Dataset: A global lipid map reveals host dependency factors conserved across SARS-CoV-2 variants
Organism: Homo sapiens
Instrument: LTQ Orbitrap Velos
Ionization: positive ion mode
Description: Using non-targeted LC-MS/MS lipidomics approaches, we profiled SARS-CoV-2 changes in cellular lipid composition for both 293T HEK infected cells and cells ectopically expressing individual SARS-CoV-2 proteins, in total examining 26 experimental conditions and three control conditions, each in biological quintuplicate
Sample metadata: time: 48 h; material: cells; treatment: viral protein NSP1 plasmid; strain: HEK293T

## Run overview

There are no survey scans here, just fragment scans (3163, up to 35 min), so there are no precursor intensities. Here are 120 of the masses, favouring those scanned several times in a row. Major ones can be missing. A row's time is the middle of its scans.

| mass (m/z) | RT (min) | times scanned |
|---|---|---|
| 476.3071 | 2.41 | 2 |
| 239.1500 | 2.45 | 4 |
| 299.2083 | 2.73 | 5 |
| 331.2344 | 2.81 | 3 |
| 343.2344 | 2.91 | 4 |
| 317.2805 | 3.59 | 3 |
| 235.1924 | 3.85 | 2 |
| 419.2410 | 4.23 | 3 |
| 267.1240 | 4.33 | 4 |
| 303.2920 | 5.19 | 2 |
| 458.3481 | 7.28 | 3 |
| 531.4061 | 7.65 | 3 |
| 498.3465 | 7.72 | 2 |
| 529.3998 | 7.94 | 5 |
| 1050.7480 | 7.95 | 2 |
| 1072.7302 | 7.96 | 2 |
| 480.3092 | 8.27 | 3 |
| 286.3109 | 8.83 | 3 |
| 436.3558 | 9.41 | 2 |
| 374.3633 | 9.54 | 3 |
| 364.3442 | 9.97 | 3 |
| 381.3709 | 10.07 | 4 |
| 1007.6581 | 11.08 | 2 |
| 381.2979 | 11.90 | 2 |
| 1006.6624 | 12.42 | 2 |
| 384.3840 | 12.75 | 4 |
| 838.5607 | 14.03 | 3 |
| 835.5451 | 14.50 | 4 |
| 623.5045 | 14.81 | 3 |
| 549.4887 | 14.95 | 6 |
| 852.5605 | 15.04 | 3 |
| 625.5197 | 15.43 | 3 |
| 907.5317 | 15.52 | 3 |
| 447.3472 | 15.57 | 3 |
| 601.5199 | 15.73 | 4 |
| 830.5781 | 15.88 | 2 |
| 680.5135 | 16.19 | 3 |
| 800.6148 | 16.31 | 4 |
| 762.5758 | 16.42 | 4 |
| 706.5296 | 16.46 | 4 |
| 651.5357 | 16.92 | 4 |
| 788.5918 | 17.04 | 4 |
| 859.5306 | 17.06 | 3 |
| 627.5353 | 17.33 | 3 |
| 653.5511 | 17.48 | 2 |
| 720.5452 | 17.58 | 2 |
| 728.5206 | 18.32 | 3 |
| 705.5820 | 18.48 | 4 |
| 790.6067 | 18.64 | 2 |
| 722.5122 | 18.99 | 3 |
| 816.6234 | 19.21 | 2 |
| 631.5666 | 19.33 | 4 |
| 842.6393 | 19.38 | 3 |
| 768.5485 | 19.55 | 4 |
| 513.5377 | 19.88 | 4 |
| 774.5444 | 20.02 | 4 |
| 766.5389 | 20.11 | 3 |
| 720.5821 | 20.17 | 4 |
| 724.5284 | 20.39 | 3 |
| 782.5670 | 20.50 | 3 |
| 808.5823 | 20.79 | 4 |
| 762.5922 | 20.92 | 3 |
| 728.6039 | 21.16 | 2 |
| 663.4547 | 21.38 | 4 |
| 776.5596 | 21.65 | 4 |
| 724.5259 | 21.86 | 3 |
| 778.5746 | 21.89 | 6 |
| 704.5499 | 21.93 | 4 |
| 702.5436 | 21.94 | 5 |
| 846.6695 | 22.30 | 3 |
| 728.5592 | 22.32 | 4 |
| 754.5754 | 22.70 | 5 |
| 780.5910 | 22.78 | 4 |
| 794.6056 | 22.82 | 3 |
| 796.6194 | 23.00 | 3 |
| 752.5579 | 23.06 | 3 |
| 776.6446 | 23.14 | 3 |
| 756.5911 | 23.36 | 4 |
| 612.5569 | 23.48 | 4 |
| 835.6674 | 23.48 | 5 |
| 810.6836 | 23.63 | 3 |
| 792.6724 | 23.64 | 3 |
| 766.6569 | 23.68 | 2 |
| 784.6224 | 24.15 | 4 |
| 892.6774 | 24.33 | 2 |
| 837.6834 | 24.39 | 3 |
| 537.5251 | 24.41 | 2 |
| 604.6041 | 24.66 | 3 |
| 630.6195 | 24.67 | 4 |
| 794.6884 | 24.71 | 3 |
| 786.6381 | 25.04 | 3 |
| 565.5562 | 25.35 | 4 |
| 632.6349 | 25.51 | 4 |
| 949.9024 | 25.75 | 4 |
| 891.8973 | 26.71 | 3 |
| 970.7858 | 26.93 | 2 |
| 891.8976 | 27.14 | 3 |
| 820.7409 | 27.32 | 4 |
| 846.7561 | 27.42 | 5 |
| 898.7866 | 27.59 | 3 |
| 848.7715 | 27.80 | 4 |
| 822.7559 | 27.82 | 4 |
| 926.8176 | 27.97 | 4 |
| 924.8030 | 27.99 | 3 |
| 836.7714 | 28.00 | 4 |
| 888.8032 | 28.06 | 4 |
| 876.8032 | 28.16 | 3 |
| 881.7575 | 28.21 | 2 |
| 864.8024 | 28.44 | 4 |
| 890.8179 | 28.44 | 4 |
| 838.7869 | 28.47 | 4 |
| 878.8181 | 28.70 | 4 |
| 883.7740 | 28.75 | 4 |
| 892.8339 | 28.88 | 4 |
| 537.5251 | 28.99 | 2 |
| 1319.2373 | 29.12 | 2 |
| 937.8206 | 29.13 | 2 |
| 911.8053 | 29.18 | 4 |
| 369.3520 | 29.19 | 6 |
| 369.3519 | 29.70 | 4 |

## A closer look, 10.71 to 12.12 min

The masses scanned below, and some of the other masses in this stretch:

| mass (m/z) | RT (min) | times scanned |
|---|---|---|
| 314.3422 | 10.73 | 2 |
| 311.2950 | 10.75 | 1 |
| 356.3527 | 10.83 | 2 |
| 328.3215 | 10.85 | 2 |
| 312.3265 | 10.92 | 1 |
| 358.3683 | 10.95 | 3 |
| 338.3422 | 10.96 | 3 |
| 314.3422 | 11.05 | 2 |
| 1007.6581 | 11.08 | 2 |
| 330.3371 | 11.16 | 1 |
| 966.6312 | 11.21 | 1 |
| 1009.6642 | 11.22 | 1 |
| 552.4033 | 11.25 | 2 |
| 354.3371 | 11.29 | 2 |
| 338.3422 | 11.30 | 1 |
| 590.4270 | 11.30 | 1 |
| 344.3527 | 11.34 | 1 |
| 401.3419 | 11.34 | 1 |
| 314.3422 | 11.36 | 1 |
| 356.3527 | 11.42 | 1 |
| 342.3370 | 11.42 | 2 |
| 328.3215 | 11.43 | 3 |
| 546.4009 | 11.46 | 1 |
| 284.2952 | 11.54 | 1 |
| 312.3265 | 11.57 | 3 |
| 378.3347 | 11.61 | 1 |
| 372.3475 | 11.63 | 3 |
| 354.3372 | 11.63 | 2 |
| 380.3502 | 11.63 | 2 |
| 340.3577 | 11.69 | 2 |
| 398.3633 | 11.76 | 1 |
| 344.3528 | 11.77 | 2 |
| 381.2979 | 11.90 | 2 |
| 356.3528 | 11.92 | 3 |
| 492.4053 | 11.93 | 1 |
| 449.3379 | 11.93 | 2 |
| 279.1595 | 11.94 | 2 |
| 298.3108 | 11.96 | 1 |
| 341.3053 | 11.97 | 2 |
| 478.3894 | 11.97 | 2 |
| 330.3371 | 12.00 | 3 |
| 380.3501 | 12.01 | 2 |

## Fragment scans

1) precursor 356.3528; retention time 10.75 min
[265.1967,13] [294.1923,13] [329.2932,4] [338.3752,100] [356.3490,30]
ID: The ion is C22H46NO2+. Much of the strong signal is not assigned to this ion.

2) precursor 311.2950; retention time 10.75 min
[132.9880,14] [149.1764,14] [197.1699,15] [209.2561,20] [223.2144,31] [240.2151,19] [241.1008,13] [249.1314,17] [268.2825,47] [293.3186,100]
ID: Tentative composition C20H39O2+. Much of the strong signal is not assigned to this ion.

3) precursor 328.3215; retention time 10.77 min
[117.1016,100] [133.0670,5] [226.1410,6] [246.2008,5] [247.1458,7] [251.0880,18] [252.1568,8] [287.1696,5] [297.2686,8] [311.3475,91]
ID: The ion is C20H42NO2+. Much of the strong signal is not assigned to this ion.

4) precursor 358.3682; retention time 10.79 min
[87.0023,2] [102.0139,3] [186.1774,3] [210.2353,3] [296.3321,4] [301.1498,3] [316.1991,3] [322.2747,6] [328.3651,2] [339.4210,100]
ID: Tentative composition C22H48NO2+. Much of the strong signal is not assigned to this ion.

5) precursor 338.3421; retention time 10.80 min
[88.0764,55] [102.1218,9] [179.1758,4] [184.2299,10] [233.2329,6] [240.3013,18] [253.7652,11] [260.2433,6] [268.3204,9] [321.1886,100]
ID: Tentative composition C22H44NO+. This scan alone may not settle the call. Much of the strong signal is not assigned to this ion.

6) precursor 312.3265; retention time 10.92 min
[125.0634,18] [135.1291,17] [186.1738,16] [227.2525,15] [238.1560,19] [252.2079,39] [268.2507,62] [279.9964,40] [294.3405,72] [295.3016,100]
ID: The ion is C20H42NO+. Much of the strong signal is not assigned to this ion.

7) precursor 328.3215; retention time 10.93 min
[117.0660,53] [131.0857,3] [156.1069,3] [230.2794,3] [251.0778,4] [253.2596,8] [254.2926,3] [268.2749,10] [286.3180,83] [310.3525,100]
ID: Tentative composition C20H42NO2+. Much of the strong signal is not assigned to this ion.

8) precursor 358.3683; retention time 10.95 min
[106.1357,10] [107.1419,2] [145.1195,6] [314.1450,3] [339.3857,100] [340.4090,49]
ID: Tentative composition C22H48NO2+.

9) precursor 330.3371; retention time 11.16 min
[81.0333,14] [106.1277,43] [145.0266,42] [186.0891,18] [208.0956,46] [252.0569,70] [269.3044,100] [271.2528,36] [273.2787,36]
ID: The ion is C20H44NO2+. Much of the strong signal is not assigned to this ion.

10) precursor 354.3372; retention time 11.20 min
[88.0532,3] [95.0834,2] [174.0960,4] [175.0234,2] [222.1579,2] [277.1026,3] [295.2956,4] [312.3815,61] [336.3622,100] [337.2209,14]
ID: Tentative composition C22H44NO2+. This scan alone may not settle the call. Much of the strong signal is not assigned to this ion.

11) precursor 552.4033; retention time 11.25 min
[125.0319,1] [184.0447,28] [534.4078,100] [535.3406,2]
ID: Tentative composition C28H59NO7P+. Much of the strong signal is not assigned to this ion.

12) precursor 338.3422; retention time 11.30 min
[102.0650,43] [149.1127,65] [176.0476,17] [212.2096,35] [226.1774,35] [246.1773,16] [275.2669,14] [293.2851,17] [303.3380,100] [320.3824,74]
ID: Tentative composition C22H44NO+. This scan alone may not settle the call. Much of the strong signal is not assigned to this ion.

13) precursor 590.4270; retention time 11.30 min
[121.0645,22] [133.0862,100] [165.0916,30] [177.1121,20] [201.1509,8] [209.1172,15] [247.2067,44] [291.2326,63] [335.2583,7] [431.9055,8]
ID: Tentatively CCCCCCCCCc1ccc(OCCOCCOCCOCCOCCOCCOCCOCCO)cc1 or a related isomer (C31H56O9, [M+NH4]+). Confidence 0.52.
Peak assignments:
121.0645 = C8H9O+
165.0916 = C10H13O2+
209.1172 = C12H17O3+
247.2067 = C17H27O+
291.2326 = C19H31O2+
Possible structures for C31H56O9 [M+NH4]+ (probability):
CCCCCCCCCc1ccc(OCCOCCOCCOCCOCCOCCOCCOCCO)cc1 0.33
CCC(C)CCC(CC)c1ccc(OCCOCCOCCOCCOCCOCCOCCOCCO)cc1 0.04
CCCCCCC(C)(C)c1ccc(OCCOCCOCCOCCOCCOCCOCCOCCO)cc1 0.04
CCCCC(CCCC)c1ccc(OCCOCCOCCOCCOCCOCCOCCOCCO)cc1 0.03
none of these 0.56

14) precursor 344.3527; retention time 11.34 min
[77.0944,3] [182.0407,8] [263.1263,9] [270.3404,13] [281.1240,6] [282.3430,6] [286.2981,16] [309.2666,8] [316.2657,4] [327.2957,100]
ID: Tentative composition C21H46NO2+. This scan alone may not settle the call. Much of the strong signal is not assigned to this ion.

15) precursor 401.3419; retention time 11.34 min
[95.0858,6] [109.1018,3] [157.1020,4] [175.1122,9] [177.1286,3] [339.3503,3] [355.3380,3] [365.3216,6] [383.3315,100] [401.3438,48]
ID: The ion is C27H45O2+. Confidence 1.00. Class: Steroids and steroid derivatives.
Peak assignments:
95.0858 = C7H11+
157.1020 = C12H13+
175.1122 = C12H15O+
365.3216 = C27H41+
383.3315 = C27H43O+
401.3438 = precursor

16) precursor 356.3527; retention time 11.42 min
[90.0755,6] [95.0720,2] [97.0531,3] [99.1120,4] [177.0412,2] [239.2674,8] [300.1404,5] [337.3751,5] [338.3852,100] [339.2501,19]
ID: Tentative composition C22H46NO2+. Much of the strong signal is not assigned to this ion.

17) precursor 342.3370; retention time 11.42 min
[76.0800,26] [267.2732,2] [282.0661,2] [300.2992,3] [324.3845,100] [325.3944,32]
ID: Tentative composition C21H44NO2+. Much of the strong signal is not assigned to this ion.

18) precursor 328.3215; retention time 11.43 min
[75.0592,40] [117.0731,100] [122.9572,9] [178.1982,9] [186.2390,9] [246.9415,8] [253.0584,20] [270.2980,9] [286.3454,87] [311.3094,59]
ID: Tentative composition C20H42NO2+. This scan alone may not settle the call. Much of the strong signal is not assigned to this ion.

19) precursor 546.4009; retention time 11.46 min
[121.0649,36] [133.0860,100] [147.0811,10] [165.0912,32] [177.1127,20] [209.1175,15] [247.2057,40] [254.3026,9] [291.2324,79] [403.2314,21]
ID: Tentatively CCCCCCCCCc1ccc(OCCOCCOCCOCCOCCOCCOCCO)cc1 or a related isomer (C29H52O8, [M+NH4]+). Confidence 0.51.
Peak assignments:
121.0649 = C8H9O+
147.0811 = C10H11O+
165.0912 = C10H13O2+
209.1175 = C12H17O3+
247.2057 = C17H27O+
291.2324 = C19H31O2+
Possible structures for C29H52O8 [M+NH4]+ (probability):
CCCCCCCCCc1ccc(OCCOCCOCCOCCOCCOCCOCCO)cc1 0.21
CCCCCCC(C)(C)c1ccc(OCCOCCOCCOCCOCCOCCOCCO)cc1 0.17
none of these 0.62

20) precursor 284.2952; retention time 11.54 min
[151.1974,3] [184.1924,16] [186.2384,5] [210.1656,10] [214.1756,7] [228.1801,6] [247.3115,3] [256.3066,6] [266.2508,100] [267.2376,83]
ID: Tentative composition C18H38NO+. This scan alone may not settle the call. Much of the strong signal is not assigned to this ion.

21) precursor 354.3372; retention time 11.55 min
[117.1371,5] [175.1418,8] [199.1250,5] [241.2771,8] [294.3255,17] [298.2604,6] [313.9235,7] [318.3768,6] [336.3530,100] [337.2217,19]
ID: Tentative composition C22H44NO2+. Much of the strong signal is not assigned to this ion.

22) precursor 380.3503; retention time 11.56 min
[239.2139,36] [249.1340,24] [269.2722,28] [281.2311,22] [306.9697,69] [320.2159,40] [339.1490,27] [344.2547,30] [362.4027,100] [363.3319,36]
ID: The ion is C22H47NNaO2+. This ion alone may not settle the call. Much of the strong signal is not assigned to this ion.

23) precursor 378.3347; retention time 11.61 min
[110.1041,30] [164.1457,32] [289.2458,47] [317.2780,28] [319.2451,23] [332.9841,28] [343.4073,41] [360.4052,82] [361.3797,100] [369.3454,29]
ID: The ion is C22H45NNaO2+. This ion alone may not settle the call. Much of the strong signal is not assigned to this ion.

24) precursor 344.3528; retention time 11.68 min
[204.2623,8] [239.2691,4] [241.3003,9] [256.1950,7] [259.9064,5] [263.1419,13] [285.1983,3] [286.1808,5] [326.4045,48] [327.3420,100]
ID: The ion is C21H46NO2+. This scan alone may not settle the call. Much of the strong signal is not assigned to this ion.

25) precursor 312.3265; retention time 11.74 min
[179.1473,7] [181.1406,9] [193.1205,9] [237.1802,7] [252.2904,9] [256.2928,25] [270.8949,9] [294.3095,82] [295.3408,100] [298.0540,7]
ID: Tentative composition C20H42NO+. Much of the strong signal is not assigned to this ion.

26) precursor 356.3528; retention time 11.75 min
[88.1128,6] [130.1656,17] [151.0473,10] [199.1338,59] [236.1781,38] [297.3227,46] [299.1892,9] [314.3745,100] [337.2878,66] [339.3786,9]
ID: Tentative composition C22H46NO2+. Much of the strong signal is not assigned to this ion.

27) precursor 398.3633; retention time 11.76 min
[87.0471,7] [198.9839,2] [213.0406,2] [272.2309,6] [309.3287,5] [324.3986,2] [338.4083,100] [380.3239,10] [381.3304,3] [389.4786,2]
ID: The ion is C24H48NO3+. This scan alone may not settle the call. Much of the strong signal is not assigned to this ion.

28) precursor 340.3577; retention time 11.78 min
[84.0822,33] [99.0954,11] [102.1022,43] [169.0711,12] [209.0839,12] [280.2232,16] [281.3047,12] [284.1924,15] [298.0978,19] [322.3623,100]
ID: Tentative composition C22H46NO+. This scan alone may not settle the call. Much of the strong signal is not assigned to this ion.

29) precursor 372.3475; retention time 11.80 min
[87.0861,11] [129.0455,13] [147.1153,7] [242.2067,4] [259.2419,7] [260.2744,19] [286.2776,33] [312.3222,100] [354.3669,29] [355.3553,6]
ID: Tentative composition C22H46NO3+. Much of the strong signal is not assigned to this ion.

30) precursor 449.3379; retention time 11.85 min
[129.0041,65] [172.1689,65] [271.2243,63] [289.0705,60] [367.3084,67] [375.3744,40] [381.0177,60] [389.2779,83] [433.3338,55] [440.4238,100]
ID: Tentative composition C26H45N2O4+. This scan alone may not settle the call. Much of the strong signal is not assigned to this ion.

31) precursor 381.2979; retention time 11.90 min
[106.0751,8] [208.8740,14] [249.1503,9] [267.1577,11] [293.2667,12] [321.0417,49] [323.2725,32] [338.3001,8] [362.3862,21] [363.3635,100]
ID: Tentative composition C21H42NaO4+. This ion alone may not settle the call. Much of the strong signal is not assigned to this ion.

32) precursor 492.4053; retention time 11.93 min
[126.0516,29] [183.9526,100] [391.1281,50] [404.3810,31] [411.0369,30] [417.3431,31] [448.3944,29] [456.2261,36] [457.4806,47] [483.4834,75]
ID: Tentative composition C30H54NO4+. This scan alone may not settle the call. Much of the strong signal is not assigned to this ion.

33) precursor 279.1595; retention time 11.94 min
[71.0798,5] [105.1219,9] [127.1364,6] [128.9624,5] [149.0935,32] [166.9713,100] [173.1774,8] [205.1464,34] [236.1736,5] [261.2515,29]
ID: Tentative composition C16H23O4+. This scan alone may not settle the call. Much of the strong signal is not assigned to this ion.

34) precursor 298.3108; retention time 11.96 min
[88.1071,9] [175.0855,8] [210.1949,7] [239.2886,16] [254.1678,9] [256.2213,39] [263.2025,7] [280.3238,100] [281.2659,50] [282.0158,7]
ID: The ion is C19H40NO+. Much of the strong signal is not assigned to this ion.

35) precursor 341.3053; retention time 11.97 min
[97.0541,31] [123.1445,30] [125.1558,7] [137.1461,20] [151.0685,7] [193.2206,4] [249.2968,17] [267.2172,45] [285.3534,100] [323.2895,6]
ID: The ion is C21H41O3+. This scan alone may not settle the call. Much of the strong signal is not assigned to this ion.

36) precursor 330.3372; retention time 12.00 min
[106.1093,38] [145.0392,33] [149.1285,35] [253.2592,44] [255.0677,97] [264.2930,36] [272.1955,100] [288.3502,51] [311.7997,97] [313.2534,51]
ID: Tentative composition C20H44NO2+. Much of the strong signal is not assigned to this ion.

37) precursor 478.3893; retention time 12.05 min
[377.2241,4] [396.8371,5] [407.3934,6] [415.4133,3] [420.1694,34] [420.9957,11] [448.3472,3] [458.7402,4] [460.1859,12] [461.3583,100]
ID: Tentative composition C29H52NO4+.

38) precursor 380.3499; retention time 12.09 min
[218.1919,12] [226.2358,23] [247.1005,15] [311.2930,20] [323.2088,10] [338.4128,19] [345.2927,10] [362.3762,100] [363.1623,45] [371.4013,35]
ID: Tentative composition C22H47NNaO2+. This ion alone may not settle the call. Much of the strong signal is not assigned to this ion.

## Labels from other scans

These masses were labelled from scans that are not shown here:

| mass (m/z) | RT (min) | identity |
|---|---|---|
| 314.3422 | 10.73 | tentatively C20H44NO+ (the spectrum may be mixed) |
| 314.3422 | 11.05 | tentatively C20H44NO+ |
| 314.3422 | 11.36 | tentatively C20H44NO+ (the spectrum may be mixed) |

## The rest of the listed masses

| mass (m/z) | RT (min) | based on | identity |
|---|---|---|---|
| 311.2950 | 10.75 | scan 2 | tentatively C20H39O2+ (the spectrum may be mixed) |
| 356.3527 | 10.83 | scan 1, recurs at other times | probably C22H46NO2+ (the spectrum may be mixed) (perhaps background, or a peak's tail) |
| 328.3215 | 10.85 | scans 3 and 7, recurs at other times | probably C20H42NO2+ (the spectrum may be mixed) (perhaps background, or a peak's tail) |
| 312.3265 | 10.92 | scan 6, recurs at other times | probably C20H42NO+ (the spectrum may be mixed) (perhaps background, or a peak's tail) |
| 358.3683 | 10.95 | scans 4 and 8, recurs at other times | tentatively C22H48NO2+ (the spectrum may be mixed) (perhaps background, or a peak's tail) |
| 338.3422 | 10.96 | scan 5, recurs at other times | tentatively C22H44NO+ (the spectrum may be mixed) (perhaps background, or a peak's tail) |
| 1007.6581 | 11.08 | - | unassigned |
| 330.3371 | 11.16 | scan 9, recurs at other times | probably C20H44NO2+ (the spectrum may be mixed) (perhaps background, or a peak's tail) |
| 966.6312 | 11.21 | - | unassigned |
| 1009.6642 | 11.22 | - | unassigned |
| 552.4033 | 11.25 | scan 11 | tentatively C28H59NO7P+ (the spectrum may be mixed) |
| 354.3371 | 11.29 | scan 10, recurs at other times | tentatively C22H44NO2+ (the spectrum may be mixed) (perhaps background, or a peak's tail) |
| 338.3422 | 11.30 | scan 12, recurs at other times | tentatively C22H44NO+ (the spectrum may be mixed) (perhaps background, or a peak's tail) |
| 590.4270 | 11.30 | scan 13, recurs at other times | tentatively CCCCCCCCCc1ccc(OCCOCCOCCOCCOCCOCCOCCOCCO)cc1 or an isomer, C31H56O9 [M+NH4]+, usually a lab contaminant (perhaps background, or a peak's tail) |
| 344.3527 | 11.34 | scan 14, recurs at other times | tentatively C21H46NO2+ (the spectrum may be mixed) (perhaps background, or a peak's tail) |
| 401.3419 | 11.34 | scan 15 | C27H45O2+ |
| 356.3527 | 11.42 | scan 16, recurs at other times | tentatively C22H46NO2+ (the spectrum may be mixed) (perhaps background, or a peak's tail) |
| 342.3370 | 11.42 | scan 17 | tentatively C21H44NO2+ (the spectrum may be mixed) |
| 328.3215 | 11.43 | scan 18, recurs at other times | tentatively C20H42NO2+ (the spectrum may be mixed) (perhaps background, or a peak's tail) |
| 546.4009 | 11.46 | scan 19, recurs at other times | tentatively CCCCCCCCCc1ccc(OCCOCCOCCOCCOCCOCCOCCO)cc1 or an isomer, C29H52O8 [M+NH4]+, usually a lab contaminant (perhaps background, or a peak's tail) |
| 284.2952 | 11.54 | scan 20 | tentatively C18H38NO+ (the spectrum may be mixed) |
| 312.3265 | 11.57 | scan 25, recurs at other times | tentatively C20H42NO+ (the spectrum may be mixed) (perhaps background, or a peak's tail) |
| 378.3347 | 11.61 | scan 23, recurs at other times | probably C22H45NNaO2+ (the spectrum may be mixed) (perhaps background, or a peak's tail) |
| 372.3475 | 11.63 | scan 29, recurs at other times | tentatively C22H46NO3+ (the spectrum may be mixed) (perhaps background, or a peak's tail) |
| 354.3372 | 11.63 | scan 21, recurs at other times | tentatively C22H44NO2+ (the spectrum may be mixed) (perhaps background, or a peak's tail) |
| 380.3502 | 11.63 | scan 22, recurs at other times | probably C22H47NNaO2+ (the spectrum may be mixed) (perhaps background, or a peak's tail) |
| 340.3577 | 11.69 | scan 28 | tentatively C22H46NO+ (the spectrum may be mixed) |
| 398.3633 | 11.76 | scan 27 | probably C24H48NO3+ (the spectrum may be mixed) |
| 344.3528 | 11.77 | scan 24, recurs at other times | probably C21H46NO2+ (the spectrum may be mixed) (perhaps background, or a peak's tail) |
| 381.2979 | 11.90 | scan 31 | tentatively C21H42NaO4+ (the spectrum may be mixed) |
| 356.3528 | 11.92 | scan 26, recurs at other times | tentatively C22H46NO2+ (the spectrum may be mixed) (perhaps background, or a peak's tail) |
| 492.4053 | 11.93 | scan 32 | tentatively C30H54NO4+ (the spectrum may be mixed) |
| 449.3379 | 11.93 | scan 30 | tentatively C26H45N2O4+ (the spectrum may be mixed) |
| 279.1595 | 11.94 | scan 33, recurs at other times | tentatively C16H23O4+ (the spectrum may be mixed) (perhaps background, or a peak's tail) |
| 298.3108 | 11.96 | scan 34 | probably C19H40NO+ (the spectrum may be mixed) |
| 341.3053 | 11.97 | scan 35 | probably C21H41O3+ (the spectrum may be mixed) |
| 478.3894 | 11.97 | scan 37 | tentatively C29H52NO4+ |
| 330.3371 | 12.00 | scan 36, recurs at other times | tentatively C20H44NO2+ (the spectrum may be mixed) (perhaps background, or a peak's tail) |
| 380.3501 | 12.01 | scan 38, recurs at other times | tentatively C22H47NNaO2+ (the spectrum may be mixed) (perhaps background, or a peak's tail) |